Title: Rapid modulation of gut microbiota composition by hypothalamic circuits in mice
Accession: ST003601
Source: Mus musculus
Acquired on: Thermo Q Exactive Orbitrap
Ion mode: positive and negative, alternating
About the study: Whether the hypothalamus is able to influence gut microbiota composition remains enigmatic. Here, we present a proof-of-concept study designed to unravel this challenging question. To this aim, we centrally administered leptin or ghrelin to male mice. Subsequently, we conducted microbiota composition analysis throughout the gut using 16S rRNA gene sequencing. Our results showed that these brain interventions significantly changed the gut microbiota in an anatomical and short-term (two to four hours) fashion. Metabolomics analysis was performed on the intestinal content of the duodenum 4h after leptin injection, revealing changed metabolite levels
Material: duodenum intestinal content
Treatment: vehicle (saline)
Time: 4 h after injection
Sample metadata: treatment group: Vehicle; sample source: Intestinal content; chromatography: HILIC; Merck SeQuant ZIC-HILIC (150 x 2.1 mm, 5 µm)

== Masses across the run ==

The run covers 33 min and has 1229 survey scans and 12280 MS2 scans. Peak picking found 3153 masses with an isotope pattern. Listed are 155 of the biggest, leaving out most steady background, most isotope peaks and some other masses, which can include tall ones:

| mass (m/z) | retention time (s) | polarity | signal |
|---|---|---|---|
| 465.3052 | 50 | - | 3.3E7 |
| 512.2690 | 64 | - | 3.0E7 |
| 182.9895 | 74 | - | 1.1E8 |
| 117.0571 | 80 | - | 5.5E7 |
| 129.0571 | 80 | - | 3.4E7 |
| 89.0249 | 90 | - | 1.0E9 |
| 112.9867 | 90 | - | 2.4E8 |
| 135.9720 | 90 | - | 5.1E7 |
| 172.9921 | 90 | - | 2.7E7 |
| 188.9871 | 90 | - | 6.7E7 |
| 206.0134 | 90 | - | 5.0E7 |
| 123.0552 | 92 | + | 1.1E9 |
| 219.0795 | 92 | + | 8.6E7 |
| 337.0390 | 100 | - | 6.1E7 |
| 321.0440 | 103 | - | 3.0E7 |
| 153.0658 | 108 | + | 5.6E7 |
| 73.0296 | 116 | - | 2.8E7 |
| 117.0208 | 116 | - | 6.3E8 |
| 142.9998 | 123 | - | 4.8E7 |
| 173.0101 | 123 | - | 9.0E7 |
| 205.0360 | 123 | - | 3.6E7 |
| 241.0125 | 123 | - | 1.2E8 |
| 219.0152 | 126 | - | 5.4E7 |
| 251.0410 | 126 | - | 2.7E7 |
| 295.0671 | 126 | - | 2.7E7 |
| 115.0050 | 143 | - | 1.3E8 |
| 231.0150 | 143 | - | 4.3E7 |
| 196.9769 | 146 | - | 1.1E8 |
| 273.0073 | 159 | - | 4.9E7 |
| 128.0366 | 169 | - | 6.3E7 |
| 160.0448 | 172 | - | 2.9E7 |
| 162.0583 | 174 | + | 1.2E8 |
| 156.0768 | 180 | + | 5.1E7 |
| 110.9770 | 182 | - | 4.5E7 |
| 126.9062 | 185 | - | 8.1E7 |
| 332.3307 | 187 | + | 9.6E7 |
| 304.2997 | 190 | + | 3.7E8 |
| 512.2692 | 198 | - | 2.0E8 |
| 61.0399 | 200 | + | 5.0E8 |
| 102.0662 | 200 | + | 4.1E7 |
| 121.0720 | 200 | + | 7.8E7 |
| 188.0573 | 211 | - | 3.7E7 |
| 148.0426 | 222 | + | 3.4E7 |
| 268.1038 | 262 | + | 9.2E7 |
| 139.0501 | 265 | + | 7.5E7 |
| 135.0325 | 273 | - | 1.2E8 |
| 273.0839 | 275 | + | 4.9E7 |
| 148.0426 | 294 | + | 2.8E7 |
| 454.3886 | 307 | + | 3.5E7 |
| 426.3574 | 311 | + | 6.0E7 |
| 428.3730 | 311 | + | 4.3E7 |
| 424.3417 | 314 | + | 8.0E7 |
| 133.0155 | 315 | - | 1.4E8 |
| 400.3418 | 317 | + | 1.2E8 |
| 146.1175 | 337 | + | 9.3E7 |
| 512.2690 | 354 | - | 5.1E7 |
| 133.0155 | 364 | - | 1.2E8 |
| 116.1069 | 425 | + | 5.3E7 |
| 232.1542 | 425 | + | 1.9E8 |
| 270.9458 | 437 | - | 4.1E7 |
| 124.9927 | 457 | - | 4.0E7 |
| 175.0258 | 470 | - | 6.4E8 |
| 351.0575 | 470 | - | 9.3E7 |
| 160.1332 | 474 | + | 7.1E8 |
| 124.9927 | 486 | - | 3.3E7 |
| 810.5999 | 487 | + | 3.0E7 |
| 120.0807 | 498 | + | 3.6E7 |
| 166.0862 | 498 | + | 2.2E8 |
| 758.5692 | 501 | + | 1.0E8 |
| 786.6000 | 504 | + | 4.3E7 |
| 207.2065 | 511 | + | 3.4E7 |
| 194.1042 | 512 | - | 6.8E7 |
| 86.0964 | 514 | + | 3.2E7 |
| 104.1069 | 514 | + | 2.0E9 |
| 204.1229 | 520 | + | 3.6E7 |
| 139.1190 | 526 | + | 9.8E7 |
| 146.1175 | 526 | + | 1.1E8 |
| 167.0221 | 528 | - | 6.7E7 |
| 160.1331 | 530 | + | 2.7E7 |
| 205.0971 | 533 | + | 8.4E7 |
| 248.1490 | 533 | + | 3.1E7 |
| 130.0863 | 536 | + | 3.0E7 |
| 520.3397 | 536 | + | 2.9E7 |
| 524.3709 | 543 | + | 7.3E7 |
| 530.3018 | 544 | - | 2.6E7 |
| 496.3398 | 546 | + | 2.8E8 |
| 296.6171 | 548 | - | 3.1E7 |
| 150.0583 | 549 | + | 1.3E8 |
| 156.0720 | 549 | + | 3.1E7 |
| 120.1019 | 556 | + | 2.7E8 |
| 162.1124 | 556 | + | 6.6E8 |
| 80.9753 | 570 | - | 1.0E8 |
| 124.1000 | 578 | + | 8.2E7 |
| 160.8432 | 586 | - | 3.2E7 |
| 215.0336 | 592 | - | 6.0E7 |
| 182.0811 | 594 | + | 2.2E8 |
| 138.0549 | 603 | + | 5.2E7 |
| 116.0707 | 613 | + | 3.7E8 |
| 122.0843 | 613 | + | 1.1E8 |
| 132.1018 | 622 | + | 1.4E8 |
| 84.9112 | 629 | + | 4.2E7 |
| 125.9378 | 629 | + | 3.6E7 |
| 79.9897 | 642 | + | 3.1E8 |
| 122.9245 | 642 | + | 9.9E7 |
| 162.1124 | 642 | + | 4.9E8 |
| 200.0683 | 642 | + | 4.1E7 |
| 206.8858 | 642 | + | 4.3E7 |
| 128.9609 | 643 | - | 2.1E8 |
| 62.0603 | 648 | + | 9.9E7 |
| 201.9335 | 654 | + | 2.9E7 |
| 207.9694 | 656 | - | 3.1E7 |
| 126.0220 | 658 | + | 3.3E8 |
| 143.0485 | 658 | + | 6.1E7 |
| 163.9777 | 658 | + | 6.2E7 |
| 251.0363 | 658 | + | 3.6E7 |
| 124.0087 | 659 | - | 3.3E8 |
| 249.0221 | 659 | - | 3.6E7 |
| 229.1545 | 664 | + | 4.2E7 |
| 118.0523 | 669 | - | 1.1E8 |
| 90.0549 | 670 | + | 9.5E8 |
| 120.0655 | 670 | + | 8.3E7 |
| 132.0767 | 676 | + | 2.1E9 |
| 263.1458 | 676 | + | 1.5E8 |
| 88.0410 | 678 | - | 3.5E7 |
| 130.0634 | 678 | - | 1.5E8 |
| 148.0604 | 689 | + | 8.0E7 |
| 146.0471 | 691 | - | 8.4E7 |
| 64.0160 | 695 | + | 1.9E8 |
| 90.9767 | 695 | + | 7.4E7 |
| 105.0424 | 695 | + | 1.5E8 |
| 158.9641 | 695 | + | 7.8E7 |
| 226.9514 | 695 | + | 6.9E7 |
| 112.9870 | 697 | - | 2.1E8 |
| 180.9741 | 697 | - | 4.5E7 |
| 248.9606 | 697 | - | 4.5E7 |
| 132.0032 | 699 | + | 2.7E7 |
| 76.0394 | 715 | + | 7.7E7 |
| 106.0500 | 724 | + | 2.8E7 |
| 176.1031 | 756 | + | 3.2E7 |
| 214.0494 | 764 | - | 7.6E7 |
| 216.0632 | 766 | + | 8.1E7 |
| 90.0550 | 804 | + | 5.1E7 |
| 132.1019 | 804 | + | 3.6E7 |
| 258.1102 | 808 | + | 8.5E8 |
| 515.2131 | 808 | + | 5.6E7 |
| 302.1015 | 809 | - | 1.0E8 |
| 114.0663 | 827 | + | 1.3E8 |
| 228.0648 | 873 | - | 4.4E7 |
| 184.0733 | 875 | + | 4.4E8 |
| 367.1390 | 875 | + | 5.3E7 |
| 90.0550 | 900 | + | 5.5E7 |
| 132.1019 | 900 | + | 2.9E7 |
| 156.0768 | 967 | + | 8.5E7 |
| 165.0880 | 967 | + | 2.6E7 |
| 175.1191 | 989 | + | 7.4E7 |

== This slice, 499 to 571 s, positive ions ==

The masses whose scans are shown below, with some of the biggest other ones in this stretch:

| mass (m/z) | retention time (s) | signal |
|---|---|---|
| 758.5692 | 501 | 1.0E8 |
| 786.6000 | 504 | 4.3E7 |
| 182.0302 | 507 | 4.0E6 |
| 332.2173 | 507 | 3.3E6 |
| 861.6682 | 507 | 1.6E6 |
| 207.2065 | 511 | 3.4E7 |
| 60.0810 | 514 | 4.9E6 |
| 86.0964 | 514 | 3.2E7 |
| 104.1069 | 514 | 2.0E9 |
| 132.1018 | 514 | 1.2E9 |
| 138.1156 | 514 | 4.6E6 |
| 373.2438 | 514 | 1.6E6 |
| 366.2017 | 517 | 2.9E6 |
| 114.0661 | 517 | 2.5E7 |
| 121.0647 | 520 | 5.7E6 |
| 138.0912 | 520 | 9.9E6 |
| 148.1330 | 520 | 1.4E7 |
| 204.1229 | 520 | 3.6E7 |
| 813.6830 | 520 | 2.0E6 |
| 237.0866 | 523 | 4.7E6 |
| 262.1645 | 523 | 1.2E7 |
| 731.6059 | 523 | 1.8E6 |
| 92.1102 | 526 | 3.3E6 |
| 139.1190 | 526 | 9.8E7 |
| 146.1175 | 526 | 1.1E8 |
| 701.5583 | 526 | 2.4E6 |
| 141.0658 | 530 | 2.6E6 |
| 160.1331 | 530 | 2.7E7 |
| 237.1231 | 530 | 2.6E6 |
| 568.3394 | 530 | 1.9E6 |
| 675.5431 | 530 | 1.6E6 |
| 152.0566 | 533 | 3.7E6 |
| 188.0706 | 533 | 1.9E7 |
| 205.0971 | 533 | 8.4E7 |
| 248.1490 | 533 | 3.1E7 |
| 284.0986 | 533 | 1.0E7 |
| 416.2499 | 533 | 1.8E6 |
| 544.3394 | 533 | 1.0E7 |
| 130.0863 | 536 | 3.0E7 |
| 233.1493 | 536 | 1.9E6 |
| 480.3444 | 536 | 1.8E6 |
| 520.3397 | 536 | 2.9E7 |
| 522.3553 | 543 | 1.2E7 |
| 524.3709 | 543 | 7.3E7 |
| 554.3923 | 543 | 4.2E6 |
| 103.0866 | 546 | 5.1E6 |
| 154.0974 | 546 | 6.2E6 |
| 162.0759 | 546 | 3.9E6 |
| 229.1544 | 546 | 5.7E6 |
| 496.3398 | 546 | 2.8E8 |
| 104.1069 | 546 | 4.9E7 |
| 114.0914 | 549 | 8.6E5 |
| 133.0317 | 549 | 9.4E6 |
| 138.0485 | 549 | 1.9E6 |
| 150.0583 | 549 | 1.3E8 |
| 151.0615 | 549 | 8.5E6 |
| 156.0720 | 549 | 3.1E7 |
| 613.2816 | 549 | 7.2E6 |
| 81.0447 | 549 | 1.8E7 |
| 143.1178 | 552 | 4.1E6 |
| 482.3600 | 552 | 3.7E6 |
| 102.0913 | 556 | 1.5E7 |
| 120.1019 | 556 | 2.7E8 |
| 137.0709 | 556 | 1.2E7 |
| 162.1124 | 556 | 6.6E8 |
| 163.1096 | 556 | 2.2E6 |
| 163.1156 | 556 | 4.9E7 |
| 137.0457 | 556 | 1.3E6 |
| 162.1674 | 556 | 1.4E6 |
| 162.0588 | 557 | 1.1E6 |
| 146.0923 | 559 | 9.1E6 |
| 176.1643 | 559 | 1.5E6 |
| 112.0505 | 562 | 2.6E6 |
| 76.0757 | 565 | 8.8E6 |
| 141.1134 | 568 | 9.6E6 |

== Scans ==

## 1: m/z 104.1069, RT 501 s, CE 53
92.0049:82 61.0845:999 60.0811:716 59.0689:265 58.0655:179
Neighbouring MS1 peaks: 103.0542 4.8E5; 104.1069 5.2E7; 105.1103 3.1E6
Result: [M]+ of C5H14NO: Choline, C[N+](C)(C)CCO. Some main peaks are unassigned, so the spectrum may be mixed.

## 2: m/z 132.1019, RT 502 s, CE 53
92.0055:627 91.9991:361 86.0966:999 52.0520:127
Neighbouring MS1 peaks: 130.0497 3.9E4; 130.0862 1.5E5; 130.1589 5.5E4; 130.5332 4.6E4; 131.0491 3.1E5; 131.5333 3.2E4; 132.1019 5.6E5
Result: Likely formula C6H13NO2 ([M+H]+, ion C6H14NO2+).

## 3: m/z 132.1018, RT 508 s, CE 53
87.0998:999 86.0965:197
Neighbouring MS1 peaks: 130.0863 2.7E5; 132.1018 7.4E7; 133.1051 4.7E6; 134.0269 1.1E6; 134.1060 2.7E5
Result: The ion is C6H14NO2+. May be an in-source fragment. Some main peaks are unassigned, so the spectrum may be mixed.

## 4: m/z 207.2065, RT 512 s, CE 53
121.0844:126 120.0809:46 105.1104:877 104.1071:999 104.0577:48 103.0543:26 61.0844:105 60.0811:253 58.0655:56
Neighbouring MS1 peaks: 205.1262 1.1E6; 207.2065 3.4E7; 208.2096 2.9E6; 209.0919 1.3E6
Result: Possibly a dimer of the ion at 104.1071. Small ions: 104.1071 C5H14NO+, 60.0811 C3H10N+. Possible markers: 104.1071 (choline).

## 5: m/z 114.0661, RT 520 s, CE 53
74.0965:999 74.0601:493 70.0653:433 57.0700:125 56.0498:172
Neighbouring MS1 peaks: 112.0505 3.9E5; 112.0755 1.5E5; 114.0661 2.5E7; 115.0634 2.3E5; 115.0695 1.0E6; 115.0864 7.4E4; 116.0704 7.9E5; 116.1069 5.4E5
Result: The ion is C4H8N3O+. This scan alone may not settle the call. Some main peaks are unassigned, so the spectrum may be mixed.

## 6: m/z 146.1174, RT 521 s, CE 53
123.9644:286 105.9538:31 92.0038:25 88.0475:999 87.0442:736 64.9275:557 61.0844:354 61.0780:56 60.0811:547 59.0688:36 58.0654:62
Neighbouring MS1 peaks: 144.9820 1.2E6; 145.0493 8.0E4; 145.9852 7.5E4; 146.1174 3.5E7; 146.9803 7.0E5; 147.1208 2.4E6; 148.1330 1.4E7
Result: The ion is C7H16NO2+. Some main peaks are unassigned, so the spectrum may be mixed.

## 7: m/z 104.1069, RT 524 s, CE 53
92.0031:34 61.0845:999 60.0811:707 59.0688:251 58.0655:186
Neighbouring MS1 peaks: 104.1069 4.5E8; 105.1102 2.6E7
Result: [M]+ of C5H14NO: Choline, C[N+](C)(C)CCO. Some main peaks are unassigned, so the spectrum may be mixed.

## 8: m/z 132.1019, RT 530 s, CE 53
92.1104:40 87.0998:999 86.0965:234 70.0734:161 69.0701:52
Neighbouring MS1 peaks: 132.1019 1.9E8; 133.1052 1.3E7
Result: Likely formula C6H13NO2 ([M+H]+, ion C6H14NO2+). Some main peaks are unassigned, so the spectrum may be mixed.

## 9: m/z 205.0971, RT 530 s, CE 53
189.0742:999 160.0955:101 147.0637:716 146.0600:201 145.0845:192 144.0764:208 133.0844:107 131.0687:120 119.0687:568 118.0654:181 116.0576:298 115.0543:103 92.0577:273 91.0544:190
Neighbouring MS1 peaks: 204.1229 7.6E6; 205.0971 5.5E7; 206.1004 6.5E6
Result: The ion is C11H13N2O2+. Some main peaks are unassigned, so the spectrum may be mixed.

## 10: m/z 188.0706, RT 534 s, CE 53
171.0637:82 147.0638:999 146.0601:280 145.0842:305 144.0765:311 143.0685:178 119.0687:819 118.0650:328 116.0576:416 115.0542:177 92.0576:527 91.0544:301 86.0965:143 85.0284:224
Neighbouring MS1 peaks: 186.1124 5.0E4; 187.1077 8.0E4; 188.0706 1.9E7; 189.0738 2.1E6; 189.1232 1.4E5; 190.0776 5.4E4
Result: The ion is C11H10NO2+. Some main peaks are unassigned, so the spectrum may be mixed.

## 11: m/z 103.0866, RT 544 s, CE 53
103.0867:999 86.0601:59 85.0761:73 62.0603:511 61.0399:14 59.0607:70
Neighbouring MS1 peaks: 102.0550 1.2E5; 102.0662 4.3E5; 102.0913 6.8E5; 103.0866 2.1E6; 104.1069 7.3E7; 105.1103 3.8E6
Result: The ion is C4H11N2O+. (p = 1.00). Class: Organonitrogen compounds.
Annotated peaks:
  m/z 59.0607 C2H7N2+ (loss of C2H4O)
  m/z 62.0603 C2H8NO+ (loss of C2H3N)
  m/z 85.0761 C4H9N2+ (loss of H2O)
  m/z 86.0601 C4H8NO+ (loss of NH3)
  m/z 103.0867 C4H11N2O+ precursor

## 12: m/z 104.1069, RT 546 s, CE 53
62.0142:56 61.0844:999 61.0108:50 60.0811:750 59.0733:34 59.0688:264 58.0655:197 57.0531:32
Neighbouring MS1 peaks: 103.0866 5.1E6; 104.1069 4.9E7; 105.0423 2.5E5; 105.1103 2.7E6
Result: [M]+ of C5H14NO: Choline, C[N+](C)(C)CCO. Some main peaks are unassigned, so the spectrum may be mixed.

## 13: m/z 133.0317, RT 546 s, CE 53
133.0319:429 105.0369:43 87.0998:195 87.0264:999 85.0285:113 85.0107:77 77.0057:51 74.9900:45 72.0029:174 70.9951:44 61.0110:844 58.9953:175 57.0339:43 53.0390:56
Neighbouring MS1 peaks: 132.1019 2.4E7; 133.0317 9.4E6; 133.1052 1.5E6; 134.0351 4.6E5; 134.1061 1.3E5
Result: The ion is C5H9O2S+. (p = 1.00).
Annotated peaks:
  m/z 53.0390 C4H5+ (loss of CH4O2S)
  m/z 57.0339 C3H5O+ (loss of C2H4OS)
  m/z 58.9953 C2H3S+ (loss of C3H6O2)
  m/z 61.0110 C2H5S+ (loss of C3H4O2)
  m/z 70.9951 C3H3S+ (loss of C2H6O2)
  m/z 74.9900 C2H3OS+ (loss of C3H6O)
  m/z 77.0057 C2H5OS+ (loss of C3H4O)
  m/z 85.0107 C4H5S+ (loss of CH4O2)
  m/z 85.0285 C4H5O2+ (loss of CH4S)
  m/z 87.0264 C4H7S+ (loss of CH2O2)
  m/z 105.0369 C4H9OS+ (loss of CO)
  m/z 133.0319 C5H9O2S+ precursor

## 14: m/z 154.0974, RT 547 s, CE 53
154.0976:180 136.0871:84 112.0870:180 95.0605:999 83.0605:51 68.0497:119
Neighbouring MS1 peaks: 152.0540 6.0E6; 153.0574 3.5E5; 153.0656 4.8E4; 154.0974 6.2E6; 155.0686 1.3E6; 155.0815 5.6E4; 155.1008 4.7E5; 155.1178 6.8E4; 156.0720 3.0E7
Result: N-Acetylhistamine, C7H11N3O, [M+H]+, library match (level 2). SMILES CC(O)=NCCc1cnc[nH]1.
Annotated peaks:
  m/z 68.0497 C4H6N+ (loss of C3H6N2O)
  m/z 83.0605 C4H7N2+ (*Cc1cnc[nH]1)
  m/z 95.0605 C5H7N2+ (*CCc1cnc[nH]1)
  m/z 112.0870 C5H10N3+ (loss of C2H2O)
  m/z 136.0871 C7H10N3+ (loss of H2O)
  m/z 154.0976 C7H12N3O+ precursor

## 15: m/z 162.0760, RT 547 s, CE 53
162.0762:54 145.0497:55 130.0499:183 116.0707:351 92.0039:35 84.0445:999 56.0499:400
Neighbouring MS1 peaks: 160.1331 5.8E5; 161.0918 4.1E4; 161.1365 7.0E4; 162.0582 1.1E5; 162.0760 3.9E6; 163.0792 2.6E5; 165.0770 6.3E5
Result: Neutral formula C6H11NO4 ([M+H]+); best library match Glutamic acid gamma methyl ester, SMILES COC(=O)CCC(N)C(=O)O.
Annotated peaks:
  m/z 56.0499 C3H6N+ (loss of C3H6O4)
  m/z 84.0445 C4H6NO+ (loss of C2H6O3)
  m/z 116.0707 C5H10NO2+ (loss of CH2O2)
  m/z 130.0499 C5H8NO3+ (loss of CH4O)
  m/z 145.0497 C6H9O4+ (loss of NH3)
  m/z 162.0762 C6H12NO4+ precursor

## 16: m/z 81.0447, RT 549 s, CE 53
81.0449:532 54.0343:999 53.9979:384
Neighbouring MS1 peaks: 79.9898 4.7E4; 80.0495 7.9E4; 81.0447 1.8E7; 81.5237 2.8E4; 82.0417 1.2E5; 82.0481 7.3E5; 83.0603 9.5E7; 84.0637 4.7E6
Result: Likely formula C4H4N2 ([M+H]+, ion C4H5N2+). (p = 0.88).
Possible structures for C4H4N2 [M+H]+ (probability):
  29% Pyrimidine, c1cncnc1
  7% Pyridazine, c1ccnnc1
  7% Pyrazine, c1cnccn1
  57% other
Annotated peaks:
  m/z 54.0343 C3H4N+ (loss of HCN)
  m/z 81.0449 C4H5N2+ precursor

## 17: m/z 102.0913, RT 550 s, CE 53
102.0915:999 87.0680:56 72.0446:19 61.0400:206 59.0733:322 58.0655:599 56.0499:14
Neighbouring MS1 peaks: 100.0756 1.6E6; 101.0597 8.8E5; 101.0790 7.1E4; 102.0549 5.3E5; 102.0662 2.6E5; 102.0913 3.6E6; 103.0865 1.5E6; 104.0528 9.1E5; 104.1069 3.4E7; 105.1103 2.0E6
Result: The ion is C5H12NO+. May be an in-source fragment. (p = 1.00).
Annotated peaks:
  m/z 58.0655 C3H8N+ (loss of C2H4O)
  m/z 102.0915 C5H12NO+ precursor

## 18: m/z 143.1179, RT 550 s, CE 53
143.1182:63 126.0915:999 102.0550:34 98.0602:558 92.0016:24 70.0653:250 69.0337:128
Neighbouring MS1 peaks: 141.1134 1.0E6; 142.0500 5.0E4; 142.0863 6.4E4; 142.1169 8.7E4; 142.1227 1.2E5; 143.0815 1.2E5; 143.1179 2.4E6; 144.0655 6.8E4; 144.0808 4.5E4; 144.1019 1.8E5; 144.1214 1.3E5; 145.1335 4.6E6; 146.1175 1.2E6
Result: The ion is C7H15N2O+. (p = 1.00).
Annotated peaks:
  m/z 69.0337 C4H5O+ (loss of C3H10N2)
  m/z 70.0653 C4H8N+ (loss of C3H7NO)
  m/z 98.0602 C5H8NO+ (loss of C2H7N)
  m/z 126.0915 C7H12NO+ (loss of NH3)
  m/z 143.1182 C7H15N2O+ precursor

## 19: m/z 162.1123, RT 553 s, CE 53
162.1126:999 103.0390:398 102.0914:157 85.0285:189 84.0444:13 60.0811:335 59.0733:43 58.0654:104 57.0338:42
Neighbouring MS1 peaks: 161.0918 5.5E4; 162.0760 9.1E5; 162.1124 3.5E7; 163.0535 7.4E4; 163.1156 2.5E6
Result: The ion is C7H16NO3+. (p = 1.00).
Annotated peaks:
  m/z 57.0338 C3H5O+ (loss of C4H11NO2)
  m/z 58.0654 C3H8N+ (loss of C4H8O3)
  m/z 60.0811 C3H10N+ (loss of C4H6O3)
  m/z 85.0285 C4H5O2+
  m/z 102.0914 C5H12NO+ (loss of C2H4O2)
  m/z 103.0390 C4H7O3+ (loss of C3H9N)
  m/z 162.1126 C7H16NO3+ precursor

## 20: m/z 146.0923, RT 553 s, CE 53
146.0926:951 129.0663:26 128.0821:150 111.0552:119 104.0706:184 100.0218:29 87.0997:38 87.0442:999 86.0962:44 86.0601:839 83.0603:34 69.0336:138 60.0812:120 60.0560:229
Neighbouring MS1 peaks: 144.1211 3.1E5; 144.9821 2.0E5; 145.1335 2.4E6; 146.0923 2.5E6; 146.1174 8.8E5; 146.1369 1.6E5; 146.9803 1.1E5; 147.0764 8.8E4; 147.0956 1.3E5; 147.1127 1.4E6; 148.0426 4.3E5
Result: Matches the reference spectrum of 4-guanidinobutanoic acid. Formula C5H11N3O2, ion [M+H]+, structure NC(N)=NCCCC(=O)O.
Annotated peaks:
  m/z 60.0812 C3H10N+ (loss of C2H2N2O2)
  m/z 69.0336 C4H5O+ (loss of CH7N3O)
  m/z 83.0603 C4H7N2+ (loss of CH5NO2)
  m/z 86.0601 C4H8NO+ (loss of CH4N2O)
  m/z 87.0442 C4H7O2+ (*CCCC(=O)O)
  m/z 104.0706 C4H10NO2+ (loss of CH2N2)
  m/z 111.0552 C5H7N2O+ (loss of H2O + NH3)
  m/z 128.0821 C5H10N3O+ (loss of H2O)
  m/z 129.0663 C5H9N2O2+ (loss of NH3)
  m/z 146.0926 C5H12N3O2+ precursor

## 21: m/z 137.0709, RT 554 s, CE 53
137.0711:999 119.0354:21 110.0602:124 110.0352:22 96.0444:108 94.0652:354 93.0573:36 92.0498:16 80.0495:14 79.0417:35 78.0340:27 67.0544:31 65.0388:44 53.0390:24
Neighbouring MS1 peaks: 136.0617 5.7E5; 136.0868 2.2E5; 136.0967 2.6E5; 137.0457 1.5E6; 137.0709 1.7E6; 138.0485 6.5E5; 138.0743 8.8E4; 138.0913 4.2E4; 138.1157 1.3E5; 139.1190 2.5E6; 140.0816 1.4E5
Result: [M]+ of 1-Methylnicotinamide (C7H9N2O); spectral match. C[n+]1cccc(C(N)=O)c1.
Annotated peaks:
  m/z 53.0390 C4H5+ (loss of C3H4N2O)
  m/z 65.0388 C5H5+ (loss of C2H4N2O)
  m/z 67.0544 C5H7+ (loss of C2H2N2O)
  m/z 78.0340 C5H4N+ (loss of C2H5NO)
  m/z 80.0495 C5H6N+ (loss of C2H3NO)
  m/z 92.0498 C6H6N+ (loss of CH3NO)
  m/z 93.0573 C6H7N+•
  m/z 94.0652 C6H8N+ (loss of HNCO)
  m/z 96.0444 C5H6NO+ (loss of C2H3N)
  m/z 110.0602 C6H8NO+ (loss of HCN)
  m/z 137.0711 C7H9N2O+ precursor

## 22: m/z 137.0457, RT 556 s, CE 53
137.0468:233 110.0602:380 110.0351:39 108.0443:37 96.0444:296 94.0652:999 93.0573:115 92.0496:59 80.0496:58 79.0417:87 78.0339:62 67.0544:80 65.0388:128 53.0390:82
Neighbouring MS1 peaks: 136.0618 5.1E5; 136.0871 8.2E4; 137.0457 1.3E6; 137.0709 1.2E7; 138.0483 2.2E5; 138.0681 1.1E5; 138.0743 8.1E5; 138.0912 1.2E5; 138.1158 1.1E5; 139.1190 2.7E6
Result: Small ions: 96.0444 C5H6NO+, 92.0496 C6H6N+, 80.0496 C5H6N+, 78.0339 C5H4N+, 67.0544 C5H7+, 65.0388 C5H5+. The spectrum may be mixed.

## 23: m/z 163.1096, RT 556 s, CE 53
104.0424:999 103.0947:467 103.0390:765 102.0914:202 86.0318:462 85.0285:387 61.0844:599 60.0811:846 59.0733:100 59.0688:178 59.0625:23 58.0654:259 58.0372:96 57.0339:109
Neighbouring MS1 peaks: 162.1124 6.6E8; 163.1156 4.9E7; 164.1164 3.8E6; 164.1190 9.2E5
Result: Small ions: 103.0390 C4H7O3+, 102.0914 C5H12NO+, 60.0811 C3H10N+, 58.0654 C3H8N+, 57.0339 C3H5O+. The spectrum may be mixed.

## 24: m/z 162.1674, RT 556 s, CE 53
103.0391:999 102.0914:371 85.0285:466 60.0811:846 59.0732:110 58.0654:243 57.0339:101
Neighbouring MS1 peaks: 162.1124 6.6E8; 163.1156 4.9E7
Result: Not annotated. The spectrum may be mixed.

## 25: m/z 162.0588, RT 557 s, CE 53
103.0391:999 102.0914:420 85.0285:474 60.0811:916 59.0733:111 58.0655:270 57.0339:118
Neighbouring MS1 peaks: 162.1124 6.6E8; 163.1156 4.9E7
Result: Small ions: 102.0914 C5H12NO+, 85.0285 C4H5O2+, 60.0811 C3H10N+, 58.0655 C3H8N+, 57.0339 C3H5O+. Possible markers: 85.0285 (the acylcarnitine marker). The spectrum may be mixed.

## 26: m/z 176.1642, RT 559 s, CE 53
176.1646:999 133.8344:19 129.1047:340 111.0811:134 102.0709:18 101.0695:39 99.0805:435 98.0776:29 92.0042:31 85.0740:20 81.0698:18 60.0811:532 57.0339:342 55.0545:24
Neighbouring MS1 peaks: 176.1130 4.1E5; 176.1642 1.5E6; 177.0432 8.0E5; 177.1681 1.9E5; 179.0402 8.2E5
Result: Best ion formula, uncertain: C9H22NO2+. (p = 0.79).
Possible structures for C9H22NO2 [M]+ (probability):
  9% CCC(O)CC(O)C[N+](C)(C)C (in silico)
  7% 5,6-dihydroxyhexyl(trimethyl)azanium, C[N+](C)(C)CCCCC(O)CO
  4% Muscaridine, CC(O)C(O)CCC[N+](C)(C)C
  3% CCCC(O)C(O)C[N+](C)(C)C (in silico)
  77% other
Annotated peaks:
  m/z 55.0545 C4H7+
  m/z 57.0339 C3H5O+
  m/z 60.0811 C3H10N+ (loss of C6H12O2)
  m/z 99.0805 C6H11O+
  m/z 176.1646 C9H22NO2+ precursor

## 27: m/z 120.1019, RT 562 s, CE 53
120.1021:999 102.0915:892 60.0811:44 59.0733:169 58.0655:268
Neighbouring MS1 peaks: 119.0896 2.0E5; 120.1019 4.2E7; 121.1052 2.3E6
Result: The ion is C5H14NO2+. (p = 1.00).
Annotated peaks:
  m/z 58.0655 C3H8N+ (loss of C2H6O2)
  m/z 60.0811 C3H10N+ (loss of C2H4O2)
  m/z 102.0915 C5H12NO+ (loss of H2O)
  m/z 120.1021 C5H14NO2+ precursor

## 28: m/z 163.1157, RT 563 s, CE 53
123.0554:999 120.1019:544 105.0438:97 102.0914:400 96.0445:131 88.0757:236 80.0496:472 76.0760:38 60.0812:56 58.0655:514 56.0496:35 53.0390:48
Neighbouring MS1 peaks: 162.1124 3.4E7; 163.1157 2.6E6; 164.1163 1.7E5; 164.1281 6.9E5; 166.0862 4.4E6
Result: Best ion formula, uncertain: C7H16NO3+. What was isolated is the M+1 isotope of that ion. (p = 0.71)

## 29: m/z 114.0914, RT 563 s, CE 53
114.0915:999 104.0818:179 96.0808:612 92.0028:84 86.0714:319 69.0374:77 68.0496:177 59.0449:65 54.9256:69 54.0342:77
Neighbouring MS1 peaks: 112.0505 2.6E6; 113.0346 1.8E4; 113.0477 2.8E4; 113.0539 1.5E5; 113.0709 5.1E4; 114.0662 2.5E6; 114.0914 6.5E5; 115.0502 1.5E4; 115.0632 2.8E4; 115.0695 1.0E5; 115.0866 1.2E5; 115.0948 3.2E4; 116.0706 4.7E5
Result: The ion is C6H12NO+. (p = 0.98).
Annotated peaks:
  m/z 54.0342 C3H4N+ (loss of C3H8O)
  m/z 68.0496 C4H6N+ (loss of C2H6O)
  m/z 96.0808 C6H10N+ (loss of H2O)
  m/z 114.0915 C6H12NO+ precursor

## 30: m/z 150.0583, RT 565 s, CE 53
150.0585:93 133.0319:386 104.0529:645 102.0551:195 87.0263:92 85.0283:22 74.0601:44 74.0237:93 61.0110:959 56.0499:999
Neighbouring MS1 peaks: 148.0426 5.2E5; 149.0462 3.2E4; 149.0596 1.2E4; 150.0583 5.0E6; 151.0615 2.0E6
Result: Putatively Methionine (C5H11NO2S, [M+H]+): CSCCC(N)C(=O)O.
Annotated peaks:
  m/z 56.0499 C3H6N+ (loss of C2H6O2S)
  m/z 61.0110 C2H5S+ (loss of C3H7NO2)
  m/z 74.0237 C2H4NO2+ (loss of C3H8S)
  m/z 74.0601 C3H8NO+ (loss of C2H4OS)
  m/z 85.0283 C4H5O2+
  m/z 87.0263 C4H7S+ (loss of CH5NO2)
  m/z 102.0551 C4H8NO2+ (loss of CH4S)
  m/z 104.0529 C4H10NS+ (loss of CH2O2)
  m/z 133.0319 C5H9O2S+ (loss of NH3)
  m/z 150.0585 C5H12NO2S+ precursor

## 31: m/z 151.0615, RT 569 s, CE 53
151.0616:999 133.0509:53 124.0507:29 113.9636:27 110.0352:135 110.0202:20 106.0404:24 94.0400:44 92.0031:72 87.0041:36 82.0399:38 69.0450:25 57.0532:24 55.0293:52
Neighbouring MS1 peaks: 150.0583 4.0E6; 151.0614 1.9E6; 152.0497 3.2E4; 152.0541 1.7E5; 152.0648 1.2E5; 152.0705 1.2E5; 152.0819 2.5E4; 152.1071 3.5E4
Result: The ion is C6H7N4O+. (p = 1.00).
Annotated peaks:
  m/z 55.0293 C2H3N2+ (loss of C4H4N2O)
  m/z 69.0450 C3H5N2+ (loss of C3H2N2O)
  m/z 82.0399 C3H4N3+ (loss of C3H3NO)
  m/z 94.0400 C4H4N3+ (loss of C2H3NO)
  m/z 106.0404 C5H4N3+ (loss of CH3NO)
  m/z 110.0352 C4H4N3O+ (loss of C2H3N)
  m/z 124.0507 C5H6N3O+ (loss of HCN)
  m/z 133.0509 C6H5N4+ (loss of H2O)
  m/z 151.0616 C6H7N4O+ precursor

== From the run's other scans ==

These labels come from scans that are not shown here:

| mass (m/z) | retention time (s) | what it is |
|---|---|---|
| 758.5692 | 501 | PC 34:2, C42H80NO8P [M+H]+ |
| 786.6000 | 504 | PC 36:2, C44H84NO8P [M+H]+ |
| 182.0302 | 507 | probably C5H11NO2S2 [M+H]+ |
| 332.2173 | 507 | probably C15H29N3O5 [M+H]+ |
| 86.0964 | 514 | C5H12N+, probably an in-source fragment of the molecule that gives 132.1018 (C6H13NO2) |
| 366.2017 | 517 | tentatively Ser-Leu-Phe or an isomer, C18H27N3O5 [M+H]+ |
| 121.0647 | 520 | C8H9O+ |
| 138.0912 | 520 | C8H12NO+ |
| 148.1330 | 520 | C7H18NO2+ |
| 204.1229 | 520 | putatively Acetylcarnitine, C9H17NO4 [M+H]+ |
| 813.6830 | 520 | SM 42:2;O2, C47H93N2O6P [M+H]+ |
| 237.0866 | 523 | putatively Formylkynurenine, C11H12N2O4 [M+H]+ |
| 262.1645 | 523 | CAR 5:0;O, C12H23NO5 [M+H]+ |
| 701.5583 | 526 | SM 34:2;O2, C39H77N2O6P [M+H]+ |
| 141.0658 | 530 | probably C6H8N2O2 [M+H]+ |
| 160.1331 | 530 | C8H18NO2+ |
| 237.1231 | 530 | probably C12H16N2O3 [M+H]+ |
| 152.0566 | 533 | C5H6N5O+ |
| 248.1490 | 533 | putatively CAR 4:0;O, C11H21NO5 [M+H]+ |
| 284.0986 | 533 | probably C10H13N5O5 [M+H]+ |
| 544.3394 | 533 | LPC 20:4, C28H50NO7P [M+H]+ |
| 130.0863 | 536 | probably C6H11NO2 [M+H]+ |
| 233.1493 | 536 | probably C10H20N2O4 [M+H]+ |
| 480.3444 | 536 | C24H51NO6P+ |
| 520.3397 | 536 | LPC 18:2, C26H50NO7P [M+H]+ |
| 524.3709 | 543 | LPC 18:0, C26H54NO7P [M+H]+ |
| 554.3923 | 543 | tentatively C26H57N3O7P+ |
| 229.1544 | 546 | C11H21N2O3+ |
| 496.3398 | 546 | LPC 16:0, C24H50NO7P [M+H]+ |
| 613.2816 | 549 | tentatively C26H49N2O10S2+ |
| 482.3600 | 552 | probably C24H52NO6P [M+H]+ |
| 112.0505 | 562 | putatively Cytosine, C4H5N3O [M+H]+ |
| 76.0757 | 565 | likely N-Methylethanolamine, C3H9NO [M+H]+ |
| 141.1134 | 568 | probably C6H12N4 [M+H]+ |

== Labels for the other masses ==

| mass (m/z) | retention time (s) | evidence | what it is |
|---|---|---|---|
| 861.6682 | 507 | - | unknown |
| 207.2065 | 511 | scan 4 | unknown |
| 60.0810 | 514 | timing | probably an in-source fragment of the molecule that gives 104.1069 (likely Choline) |
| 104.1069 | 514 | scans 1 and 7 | likely Choline, C5H14NO [M]+ (the spectrum may be mixed) |
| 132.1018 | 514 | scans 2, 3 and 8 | probably C6H13NO2 [M+H]+ |
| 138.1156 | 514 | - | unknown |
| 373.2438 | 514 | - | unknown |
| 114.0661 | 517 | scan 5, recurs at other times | probably C4H8N3O+ (the spectrum may be mixed) (perhaps background, or a peak's tail) |
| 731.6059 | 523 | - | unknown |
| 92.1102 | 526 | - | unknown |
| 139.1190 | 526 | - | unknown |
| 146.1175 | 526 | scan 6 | probably C7H16NO2+ (the spectrum may be mixed) |
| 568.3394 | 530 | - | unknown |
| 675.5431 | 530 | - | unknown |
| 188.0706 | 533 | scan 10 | probably C11H10NO2+ (the spectrum may be mixed) |
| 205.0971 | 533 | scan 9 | probably C11H13N2O2+ (the spectrum may be mixed) |
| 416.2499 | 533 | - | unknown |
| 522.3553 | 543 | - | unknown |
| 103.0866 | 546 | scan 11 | C4H11N2O+ |
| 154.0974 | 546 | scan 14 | putatively N-Acetylhistamine, C7H11N3O [M+H]+ |
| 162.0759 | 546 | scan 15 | putatively Glutamic acid gamma methyl ester, C6H11NO4 [M+H]+ |
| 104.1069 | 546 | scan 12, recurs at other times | likely Choline, C5H14NO [M]+ (the spectrum may be mixed) (perhaps background, or a peak's tail) |
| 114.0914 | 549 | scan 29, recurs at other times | C6H12NO+ (perhaps background, or a peak's tail) |
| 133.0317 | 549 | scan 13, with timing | probably [M+H-NH3]+ of the molecule that gives 150.0583 (putatively Methionine) |
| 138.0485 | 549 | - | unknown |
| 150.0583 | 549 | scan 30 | putatively Methionine, C5H11NO2S [M+H]+ |
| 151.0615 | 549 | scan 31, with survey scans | probably an isotope peak of 150.0583, and not the ion that its scan alone suggests |
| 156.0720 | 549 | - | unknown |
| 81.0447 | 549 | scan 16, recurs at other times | probably C4H4N2 [M+H]+ (perhaps background, or a peak's tail) |
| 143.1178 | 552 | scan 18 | C7H15N2O+ |
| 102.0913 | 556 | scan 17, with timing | C5H12NO+, probably an in-source fragment of the molecule that gives 162.1124 (C7H16NO3+) |
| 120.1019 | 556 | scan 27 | C5H14NO2+ |
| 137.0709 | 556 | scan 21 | putatively 1-Methylnicotinamide, C7H9N2O [M]+ |
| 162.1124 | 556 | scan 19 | C7H16NO3+ |
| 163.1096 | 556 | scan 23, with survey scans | probably an isotope peak of 162.1124 |
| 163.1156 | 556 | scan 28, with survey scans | probably an isotope peak of 162.1124 |
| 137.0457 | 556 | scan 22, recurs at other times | unknown (perhaps background, or a peak's tail) |
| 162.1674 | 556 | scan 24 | unknown |
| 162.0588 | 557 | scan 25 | unknown |
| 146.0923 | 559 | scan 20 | putatively 4-guanidinobutanoic acid, C5H11N3O2 [M+H]+ |
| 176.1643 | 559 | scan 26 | tentatively C9H22NO2+ |

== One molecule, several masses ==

- At 514 s, 2 masses probably come from one molecule, likely Choline (C5H14NO): 104.1069 [M]+ and 60.0810 fragment.
- At 514 s, 2 masses probably come from one molecule, C6H13NO2: 132.1018 [M+H]+ and 86.0964 fragment.
- At 549 s, 2 masses probably come from one molecule, putatively Methionine (C5H11NO2S): 150.0583 [M+H]+ and 133.0317 [M+H-NH3]+.